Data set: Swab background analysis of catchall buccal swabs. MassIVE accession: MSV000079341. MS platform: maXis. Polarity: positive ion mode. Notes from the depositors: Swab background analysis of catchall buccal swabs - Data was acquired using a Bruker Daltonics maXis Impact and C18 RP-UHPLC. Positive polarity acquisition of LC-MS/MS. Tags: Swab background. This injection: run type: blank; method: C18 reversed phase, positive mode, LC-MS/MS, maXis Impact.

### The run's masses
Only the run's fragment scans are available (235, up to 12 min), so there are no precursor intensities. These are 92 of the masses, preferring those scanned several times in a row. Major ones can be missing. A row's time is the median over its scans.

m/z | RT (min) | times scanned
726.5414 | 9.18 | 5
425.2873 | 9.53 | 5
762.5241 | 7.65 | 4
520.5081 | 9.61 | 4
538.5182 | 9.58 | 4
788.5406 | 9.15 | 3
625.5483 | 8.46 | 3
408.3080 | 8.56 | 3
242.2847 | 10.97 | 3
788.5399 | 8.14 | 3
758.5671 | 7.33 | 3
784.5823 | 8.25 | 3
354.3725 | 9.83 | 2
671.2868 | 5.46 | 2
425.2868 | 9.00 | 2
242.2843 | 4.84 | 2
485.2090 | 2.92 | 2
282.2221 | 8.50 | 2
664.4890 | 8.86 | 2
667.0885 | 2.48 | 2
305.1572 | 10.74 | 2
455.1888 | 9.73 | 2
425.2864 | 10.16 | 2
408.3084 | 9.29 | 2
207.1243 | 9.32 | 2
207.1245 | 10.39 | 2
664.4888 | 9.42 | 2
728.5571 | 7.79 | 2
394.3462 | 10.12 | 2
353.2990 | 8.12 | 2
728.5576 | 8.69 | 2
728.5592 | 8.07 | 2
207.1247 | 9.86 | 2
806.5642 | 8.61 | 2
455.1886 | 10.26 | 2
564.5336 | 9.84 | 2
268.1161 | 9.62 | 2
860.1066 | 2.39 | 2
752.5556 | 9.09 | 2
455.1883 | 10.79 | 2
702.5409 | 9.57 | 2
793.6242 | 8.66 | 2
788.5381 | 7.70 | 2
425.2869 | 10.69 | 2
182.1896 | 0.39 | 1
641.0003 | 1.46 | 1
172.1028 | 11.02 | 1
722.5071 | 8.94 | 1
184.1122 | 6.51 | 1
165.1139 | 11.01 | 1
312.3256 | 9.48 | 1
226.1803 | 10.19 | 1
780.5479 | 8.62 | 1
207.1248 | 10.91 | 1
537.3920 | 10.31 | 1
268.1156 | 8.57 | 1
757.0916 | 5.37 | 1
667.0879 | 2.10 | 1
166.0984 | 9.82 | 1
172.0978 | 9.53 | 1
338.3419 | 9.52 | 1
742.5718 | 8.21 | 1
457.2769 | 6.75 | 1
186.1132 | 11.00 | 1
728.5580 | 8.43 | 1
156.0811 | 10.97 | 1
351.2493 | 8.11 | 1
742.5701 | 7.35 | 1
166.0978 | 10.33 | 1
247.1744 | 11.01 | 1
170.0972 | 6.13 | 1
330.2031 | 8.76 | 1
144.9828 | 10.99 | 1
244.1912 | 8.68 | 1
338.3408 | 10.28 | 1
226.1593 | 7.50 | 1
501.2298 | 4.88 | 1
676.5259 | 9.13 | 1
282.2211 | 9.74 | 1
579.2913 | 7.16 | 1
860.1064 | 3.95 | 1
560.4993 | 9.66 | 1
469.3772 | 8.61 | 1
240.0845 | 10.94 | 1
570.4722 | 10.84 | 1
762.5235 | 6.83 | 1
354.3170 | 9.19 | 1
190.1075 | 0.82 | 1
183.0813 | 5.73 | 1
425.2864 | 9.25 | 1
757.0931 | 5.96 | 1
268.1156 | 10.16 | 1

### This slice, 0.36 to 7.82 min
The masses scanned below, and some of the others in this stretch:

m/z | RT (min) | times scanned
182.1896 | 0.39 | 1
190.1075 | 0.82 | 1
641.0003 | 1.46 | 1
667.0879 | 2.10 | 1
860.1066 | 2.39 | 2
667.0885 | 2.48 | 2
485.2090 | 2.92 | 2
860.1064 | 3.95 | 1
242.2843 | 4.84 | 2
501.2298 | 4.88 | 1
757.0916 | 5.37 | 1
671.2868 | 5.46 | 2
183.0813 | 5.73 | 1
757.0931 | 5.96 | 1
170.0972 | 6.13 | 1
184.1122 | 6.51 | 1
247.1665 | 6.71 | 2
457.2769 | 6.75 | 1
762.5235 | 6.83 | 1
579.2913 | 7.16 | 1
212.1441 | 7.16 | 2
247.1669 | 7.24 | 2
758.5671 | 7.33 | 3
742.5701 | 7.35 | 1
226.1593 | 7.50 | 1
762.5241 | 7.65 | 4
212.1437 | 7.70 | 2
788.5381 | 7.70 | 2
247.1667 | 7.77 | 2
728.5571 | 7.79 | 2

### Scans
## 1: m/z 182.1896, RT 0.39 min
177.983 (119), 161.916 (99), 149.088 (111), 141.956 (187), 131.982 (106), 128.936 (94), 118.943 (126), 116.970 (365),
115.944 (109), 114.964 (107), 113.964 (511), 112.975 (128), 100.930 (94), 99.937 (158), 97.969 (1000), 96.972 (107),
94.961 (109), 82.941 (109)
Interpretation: Best ion formula, uncertain: C12H24N+. Much of the strong signal is not assigned to this ion.

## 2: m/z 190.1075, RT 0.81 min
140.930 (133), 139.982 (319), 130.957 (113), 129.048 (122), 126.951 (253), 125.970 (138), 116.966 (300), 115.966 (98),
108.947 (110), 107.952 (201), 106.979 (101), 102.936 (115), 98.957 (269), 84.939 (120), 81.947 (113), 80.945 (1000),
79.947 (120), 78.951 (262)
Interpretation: Best ion formula, uncertain: C8H16NO4+. This spectrum alone may not be enough to confirm it. Much of the strong signal is not assigned to this ion.

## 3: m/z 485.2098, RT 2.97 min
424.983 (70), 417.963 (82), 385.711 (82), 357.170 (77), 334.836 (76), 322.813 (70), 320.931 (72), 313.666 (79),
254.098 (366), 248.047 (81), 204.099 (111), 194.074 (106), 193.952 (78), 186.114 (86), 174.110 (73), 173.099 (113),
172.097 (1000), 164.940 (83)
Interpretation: Best ion formula, uncertain: C20H34N2NaO10+. This scan alone may not settle the call. Estimated probability 0.87.
Peak assignments: 172.097: C8H14NO3+; 186.114: C9H16NO3+; 204.099: C10H15NNaO2+

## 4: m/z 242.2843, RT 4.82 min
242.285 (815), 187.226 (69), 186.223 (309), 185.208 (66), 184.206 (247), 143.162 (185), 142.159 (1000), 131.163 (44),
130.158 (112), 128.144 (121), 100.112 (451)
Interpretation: [M]+ of C16H36N; best candidate, uncertain: Tetrabutylammonium, CCCC[N+](CCCC)(CCCC)CCCC. Estimated probability 0.53.
Peak assignments: 100.112: C6H14N+; 128.144: C8H18N+; 130.158: C8H20N+; 142.159: C9H20N+; 184.206: C12H26N+ (loss of C4H10); 186.223: C12H28N+ (loss of C4H8); 242.285: C16H36N+ (precursor)
Chance of each structure for C16H36N [M]+: Tetrabutylammonium, CCCC[N+](CCCC)(CCCC)CCCC: 0.53; other: 0.47

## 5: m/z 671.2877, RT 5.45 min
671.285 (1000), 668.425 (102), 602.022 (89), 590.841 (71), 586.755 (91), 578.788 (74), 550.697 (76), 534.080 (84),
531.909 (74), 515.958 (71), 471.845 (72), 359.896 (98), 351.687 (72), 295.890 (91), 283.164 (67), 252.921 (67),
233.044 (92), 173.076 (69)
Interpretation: Ion formula C30H48NaO15+; adduct and structure open. This ion alone may not settle the call.

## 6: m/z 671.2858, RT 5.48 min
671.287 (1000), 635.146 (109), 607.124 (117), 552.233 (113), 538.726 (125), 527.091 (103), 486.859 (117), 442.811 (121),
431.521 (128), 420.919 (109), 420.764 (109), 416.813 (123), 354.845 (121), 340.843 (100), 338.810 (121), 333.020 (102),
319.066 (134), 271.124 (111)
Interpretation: Best ion formula, uncertain: C30H48NaO15+. This ion alone may not settle the call. Much of the strong signal is not assigned to this ion.

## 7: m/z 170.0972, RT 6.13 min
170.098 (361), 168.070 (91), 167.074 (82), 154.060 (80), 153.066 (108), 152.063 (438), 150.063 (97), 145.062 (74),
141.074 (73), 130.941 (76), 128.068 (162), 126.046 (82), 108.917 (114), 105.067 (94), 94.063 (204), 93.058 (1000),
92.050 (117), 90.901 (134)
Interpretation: Ion formula C12H12N+; adduct and structure open. Estimated probability 0.92.
Peak assignments: 92.050: C6H6N+ (loss of C6H6); 170.098: C12H12N+ (precursor)

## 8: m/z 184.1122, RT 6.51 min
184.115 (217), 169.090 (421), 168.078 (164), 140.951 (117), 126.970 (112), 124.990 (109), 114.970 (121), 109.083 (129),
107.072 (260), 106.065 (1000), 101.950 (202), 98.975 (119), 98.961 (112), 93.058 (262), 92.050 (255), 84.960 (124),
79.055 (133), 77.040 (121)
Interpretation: Ion C13H14N+, likely [M+H]+ of C13H13N; structure open. Estimated probability 0.98.
Peak assignments: 77.040: C6H5+; 79.055: C6H7+; 92.050: C6H6N+ (loss of C7H8); 106.065: C7H8N+ (loss of C6H6)
Chance of each structure for C13H13N [M+H]+: 3-Methyl-N-phenylaniline, Cc1cccc(Nc2ccccc2)c1: 0.34; 4-methyl-N-phenylaniline, Cc1ccc(Nc2ccccc2)cc1: 0.06; 4-benzyl-1H-azepine, C1=CNC=CC(Cc2ccccc2)=C1: 0.03; other: 0.57

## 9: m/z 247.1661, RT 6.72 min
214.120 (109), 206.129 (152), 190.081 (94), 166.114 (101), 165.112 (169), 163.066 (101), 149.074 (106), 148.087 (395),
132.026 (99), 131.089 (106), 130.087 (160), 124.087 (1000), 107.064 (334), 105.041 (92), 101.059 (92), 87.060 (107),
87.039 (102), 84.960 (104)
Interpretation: Best ion formula, uncertain: C12H19N6+. This scan alone may not settle the call. Estimated probability 0.83.
Peak assignments: 124.087: C6H10N3+; 148.087: C8H10N3+ (loss of C4H9N3); 165.112: C8H13N4+ (loss of C4H6N2)

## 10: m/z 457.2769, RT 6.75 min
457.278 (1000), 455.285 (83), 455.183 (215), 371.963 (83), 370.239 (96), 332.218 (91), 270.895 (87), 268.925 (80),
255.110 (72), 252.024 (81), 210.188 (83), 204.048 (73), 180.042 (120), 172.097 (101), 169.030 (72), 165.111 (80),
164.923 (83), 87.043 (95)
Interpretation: By mass alone: 87.043 C4H7O2+.

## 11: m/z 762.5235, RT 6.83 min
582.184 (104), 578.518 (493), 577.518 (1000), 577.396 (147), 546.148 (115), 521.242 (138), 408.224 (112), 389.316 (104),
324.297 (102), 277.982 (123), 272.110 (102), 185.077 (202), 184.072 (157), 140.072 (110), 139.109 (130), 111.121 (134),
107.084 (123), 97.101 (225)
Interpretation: [M+H]+ of PS 34:1, C40H76NO10P (rule-based lipid annotation). Only the total of carbons and double bonds is known.
Peak assignments: 97.101: C7H13+; 107.084: C8H11+; 140.072: C7H10NO2+; 389.316: C22H46O3P+; 578.518: C36H68NO4+

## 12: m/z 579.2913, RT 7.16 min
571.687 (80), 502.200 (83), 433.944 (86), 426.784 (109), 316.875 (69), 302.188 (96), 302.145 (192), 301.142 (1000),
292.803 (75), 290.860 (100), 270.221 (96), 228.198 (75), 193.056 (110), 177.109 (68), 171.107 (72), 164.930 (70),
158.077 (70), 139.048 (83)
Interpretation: Ion C32H44NaO8+, likely [2M+Na]+ of C16H22O4; structure open. This ion alone may not settle the call. Estimated probability 0.72.

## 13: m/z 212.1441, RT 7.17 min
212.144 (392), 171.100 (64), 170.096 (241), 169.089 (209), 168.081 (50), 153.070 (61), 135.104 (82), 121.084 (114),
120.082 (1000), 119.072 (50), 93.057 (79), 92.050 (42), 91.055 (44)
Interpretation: [M+H]+ of C15H17N; best candidate, uncertain: N-phenyl-4-propan-2-ylaniline, CC(C)c1ccc(Nc2ccccc2)cc1. Estimated probability 0.66.
Peak assignments: 91.055: C7H7+; 92.050: C6H6N+; 120.082: C8H10N+ (loss of C7H8); 153.070: C12H9+ (loss of C3H9N); 168.081: C12H10N+ (loss of C3H8); 170.096: C12H12N+ (loss of C3H6); 212.144: C15H18N+ (precursor)
Chance of each structure for C15H17N [M+H]+: N-phenyl-4-propan-2-ylaniline, CC(C)c1ccc(Nc2ccccc2)cc1: 0.66; other: 0.34

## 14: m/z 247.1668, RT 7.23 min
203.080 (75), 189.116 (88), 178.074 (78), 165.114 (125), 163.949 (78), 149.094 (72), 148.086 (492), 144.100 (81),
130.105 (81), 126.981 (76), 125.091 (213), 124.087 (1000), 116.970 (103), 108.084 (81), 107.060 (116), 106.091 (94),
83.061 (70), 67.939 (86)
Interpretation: Best ion formula, uncertain: C12H19N6+. This scan alone may not settle the call. Estimated probability 0.84.
Peak assignments: 83.061: C4H7N2+; 107.060: C6H7N2+; 124.087: C6H10N3+; 148.086: C8H10N3+ (loss of C4H9N3); 165.114: C8H13N4+ (loss of C4H6N2)

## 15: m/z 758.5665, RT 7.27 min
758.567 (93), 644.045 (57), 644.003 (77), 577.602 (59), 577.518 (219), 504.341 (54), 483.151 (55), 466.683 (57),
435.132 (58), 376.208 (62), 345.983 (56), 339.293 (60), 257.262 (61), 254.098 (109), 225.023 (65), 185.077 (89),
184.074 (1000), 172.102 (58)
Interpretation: phosphatidylcholine; PC 34:2; C42H80NO8P; [M+H]+.
Peak assignments: 504.341: C26H51NO6P+; 758.567: C42H81NO8P+ (precursor)

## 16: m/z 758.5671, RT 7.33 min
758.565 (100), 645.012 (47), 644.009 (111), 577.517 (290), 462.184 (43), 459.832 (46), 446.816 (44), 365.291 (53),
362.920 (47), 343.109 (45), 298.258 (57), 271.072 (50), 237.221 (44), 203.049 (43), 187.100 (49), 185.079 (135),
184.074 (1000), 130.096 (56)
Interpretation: Lipid PC 34:2 (C42H80NO8P, [M+H]+); chains and positions are not fixed. Estimated probability 1.00.
Peak assignments: 184.074: C5H15NO4P+; 237.221: C16H29O+; 271.072: C12H16O5P+; 758.565: C42H81NO8P+ (precursor)

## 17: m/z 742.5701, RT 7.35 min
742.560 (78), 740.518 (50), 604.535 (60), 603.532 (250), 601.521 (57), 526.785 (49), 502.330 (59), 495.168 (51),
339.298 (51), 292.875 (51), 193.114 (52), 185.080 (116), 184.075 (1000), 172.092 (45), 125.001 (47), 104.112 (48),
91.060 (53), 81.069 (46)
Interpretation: Level 3: PC O-34:3 | C42H80NO7P | [M+H]+.
Peak assignments: 81.069: C6H9+; 125.001: C2H6O4P+; 502.330: C26H49NO6P+; 601.521: C39H69O4+

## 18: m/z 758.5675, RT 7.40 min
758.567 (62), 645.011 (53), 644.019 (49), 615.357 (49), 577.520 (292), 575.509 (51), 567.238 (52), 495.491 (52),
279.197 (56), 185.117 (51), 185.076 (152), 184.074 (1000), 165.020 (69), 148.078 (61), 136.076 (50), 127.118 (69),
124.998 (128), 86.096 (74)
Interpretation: Fragments are those of a phosphatidylcholine. Mass fits PC 34:2, C42H80NO8P, as [M+H]+.
Peak assignments: 86.096: C5H12N+; 136.076: C8H10NO+; 165.020: C8H5O4+; 184.074: C5H15NO4P+; 185.117: C10H17O3+; 279.197: C17H27O3+; 495.491: C36H63+; 575.509: C37H67O4+; 577.520: C37H69O4+; 758.567: C42H81NO8P+ (precursor)

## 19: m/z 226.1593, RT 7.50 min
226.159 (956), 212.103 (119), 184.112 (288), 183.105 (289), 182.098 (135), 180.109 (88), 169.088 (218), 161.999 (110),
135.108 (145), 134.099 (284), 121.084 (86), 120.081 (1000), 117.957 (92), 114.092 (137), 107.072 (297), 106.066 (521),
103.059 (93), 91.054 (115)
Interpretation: Ion formula C16H20N+; adduct and structure open. Estimated probability 0.97.
Peak assignments: 91.054: C7H7+; 106.066: C7H8N+; 120.081: C8H10N+; 182.098: C13H12N+ (loss of C3H8); 184.112: C13H14N+ (loss of C3H6); 226.159: C16H20N+ (precursor)

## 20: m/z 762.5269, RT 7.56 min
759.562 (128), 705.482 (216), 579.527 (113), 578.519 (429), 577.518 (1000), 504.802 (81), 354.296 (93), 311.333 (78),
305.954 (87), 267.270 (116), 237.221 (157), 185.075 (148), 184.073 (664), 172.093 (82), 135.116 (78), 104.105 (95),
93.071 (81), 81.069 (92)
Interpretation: Level 3: PS 34:1 | C40H76NO10P | [M+H]+.
Peak assignments: 81.069: C6H9+; 93.071: C7H9+; 135.116: C10H15+; 237.221: C16H29O+; 267.270: C18H35O+; 311.333: C21H43O+

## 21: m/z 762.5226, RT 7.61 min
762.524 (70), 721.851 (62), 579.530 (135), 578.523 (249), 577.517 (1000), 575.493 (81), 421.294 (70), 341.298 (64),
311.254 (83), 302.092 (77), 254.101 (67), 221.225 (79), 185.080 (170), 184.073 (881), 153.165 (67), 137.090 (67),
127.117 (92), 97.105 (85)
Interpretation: Ion C40H77NO10P+, likely [M+H]+ of C40H76NO10P; structure open. Estimated probability 0.88.
Peak assignments: 153.165: C11H21+; 184.073: C5H15NO4P+; 221.225: C16H29+; 421.294: C25H41O5+; 762.524: C40H77NO10P+ (precursor)

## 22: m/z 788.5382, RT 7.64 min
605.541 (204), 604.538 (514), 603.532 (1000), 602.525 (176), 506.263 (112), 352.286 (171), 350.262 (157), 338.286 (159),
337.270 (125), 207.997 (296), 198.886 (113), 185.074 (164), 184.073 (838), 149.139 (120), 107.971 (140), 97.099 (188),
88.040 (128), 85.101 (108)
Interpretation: Fragments are those of a phosphatidylserine. Mass fits PS 36:2, C42H78NO10P, as [M+H]+.
Peak assignments: 85.101: C6H13+; 88.040: C3H6NO2+; 337.270: C21H37O3+; 352.286: C21H38NO3+; 602.525: C35H73NO4P+

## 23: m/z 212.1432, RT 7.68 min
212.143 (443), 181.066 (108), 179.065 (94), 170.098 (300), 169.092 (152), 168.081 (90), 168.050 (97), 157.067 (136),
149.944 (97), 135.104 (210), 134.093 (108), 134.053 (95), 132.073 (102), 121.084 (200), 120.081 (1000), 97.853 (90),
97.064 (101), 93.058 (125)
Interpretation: Ion C15H18N+, likely [M+H]+ of C15H17N; structure open. Estimated probability 0.95. Likely class: Benzene and substituted derivatives.
Peak assignments: 120.081: C8H10N+ (loss of C7H8); 168.081: C12H10N+ (loss of C3H8); 170.098: C12H12N+ (loss of C3H6); 212.143: C15H18N+ (precursor)

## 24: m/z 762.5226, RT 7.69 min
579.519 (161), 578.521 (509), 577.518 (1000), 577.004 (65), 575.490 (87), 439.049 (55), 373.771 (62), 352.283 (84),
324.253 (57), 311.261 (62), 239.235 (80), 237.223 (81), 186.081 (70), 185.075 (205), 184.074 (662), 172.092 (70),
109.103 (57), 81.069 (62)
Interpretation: Fragments are those of a phosphatidylserine. Mass fits PS 34:1, C40H76NO10P, as [M+H]+.
Peak assignments: 81.069: C6H9+; 237.223: C16H29O+; 239.235: C16H31O+; 324.253: C19H34NO3+; 352.283: C21H38NO3+

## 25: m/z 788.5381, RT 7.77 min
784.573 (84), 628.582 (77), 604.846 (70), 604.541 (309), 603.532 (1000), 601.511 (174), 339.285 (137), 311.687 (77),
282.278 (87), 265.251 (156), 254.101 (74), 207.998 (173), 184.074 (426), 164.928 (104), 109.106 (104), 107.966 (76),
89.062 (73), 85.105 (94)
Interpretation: phosphatidylserine; PS 36:2; C42H78NO10P; [M+H]+.
Peak assignments: 254.101: C12H16NO5+; 265.251: C18H33O+; 282.278: C18H36NO+; 604.541: C35H75NO4P+

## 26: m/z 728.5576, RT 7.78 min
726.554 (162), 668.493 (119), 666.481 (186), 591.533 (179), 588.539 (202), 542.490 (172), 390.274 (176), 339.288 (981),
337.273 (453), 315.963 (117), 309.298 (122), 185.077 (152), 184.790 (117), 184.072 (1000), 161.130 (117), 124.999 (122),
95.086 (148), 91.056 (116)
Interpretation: Best ion formula, uncertain: C41H79NO7P+. Estimated probability 0.75.
Peak assignments: 91.056: C7H7+; 95.086: C7H11+; 124.999: C2H6O4P+; 184.072: C5H15NO4P+; 337.273: C21H37O3+; 339.288: C21H39O3+; 390.274: C20H41NO4P+; 542.490: C36H64NO2+; 588.539: C38H70NO3+; 666.481: C38H69NO6P+

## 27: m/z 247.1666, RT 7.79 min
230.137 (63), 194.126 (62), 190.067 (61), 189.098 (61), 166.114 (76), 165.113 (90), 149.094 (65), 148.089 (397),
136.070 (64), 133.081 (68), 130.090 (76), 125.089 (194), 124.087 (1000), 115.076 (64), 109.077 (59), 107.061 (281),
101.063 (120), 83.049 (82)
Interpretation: Best ion formula, uncertain: C16H23O2+. This scan alone may not settle the call. Estimated probability 0.88.
Peak assignments: 83.049: C5H7O+; 115.076: C6H11O2+

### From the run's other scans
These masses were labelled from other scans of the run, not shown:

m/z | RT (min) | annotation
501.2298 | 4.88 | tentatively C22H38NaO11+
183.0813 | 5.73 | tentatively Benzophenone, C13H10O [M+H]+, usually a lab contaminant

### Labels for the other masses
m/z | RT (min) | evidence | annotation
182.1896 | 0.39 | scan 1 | tentatively C12H24N+ (the spectrum may be mixed)
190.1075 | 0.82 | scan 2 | tentatively C8H16NO4+ (the spectrum may be mixed)
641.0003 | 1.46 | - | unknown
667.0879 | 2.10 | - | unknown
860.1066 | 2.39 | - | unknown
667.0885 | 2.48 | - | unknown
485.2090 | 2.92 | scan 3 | tentatively C20H34N2NaO10+
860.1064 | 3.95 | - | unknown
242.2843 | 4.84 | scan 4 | tentatively Tetrabutylammonium, C16H36N [M]+, usually a lab contaminant
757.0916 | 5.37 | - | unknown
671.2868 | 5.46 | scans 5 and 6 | probably C30H48NaO15+
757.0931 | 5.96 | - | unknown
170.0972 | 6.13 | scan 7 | C12H12N+
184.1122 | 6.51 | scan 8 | probably C13H13N [M+H]+
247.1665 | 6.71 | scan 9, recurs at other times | tentatively C12H19N6+ (perhaps background, or a peak's tail)
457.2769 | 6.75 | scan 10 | unknown
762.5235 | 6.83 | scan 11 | PS 34:1, C40H76NO10P [M+H]+
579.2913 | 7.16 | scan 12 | probably C16H22O4 [2M+Na]+
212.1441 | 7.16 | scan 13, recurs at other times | tentatively N-phenyl-4-propan-2-ylaniline, C15H17N [M+H]+, usually a lab contaminant (perhaps background, or a peak's tail)
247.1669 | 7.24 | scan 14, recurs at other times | tentatively C12H19N6+ (perhaps background, or a peak's tail)
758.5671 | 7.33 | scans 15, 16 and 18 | PC 34:2, C42H80NO8P [M+H]+
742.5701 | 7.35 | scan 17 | PC O-34:3, C42H80NO7P [M+H]+
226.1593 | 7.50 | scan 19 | C16H20N+
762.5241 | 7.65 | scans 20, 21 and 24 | PS 34:1, C40H76NO10P [M+H]+
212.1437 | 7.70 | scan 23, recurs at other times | probably C15H17N [M+H]+ (perhaps background, or a peak's tail)
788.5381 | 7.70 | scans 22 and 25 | PS 36:2, C42H78NO10P [M+H]+
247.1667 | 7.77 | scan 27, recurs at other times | tentatively C16H23O2+ (perhaps background, or a peak's tail)
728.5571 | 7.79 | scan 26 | tentatively C41H79NO7P+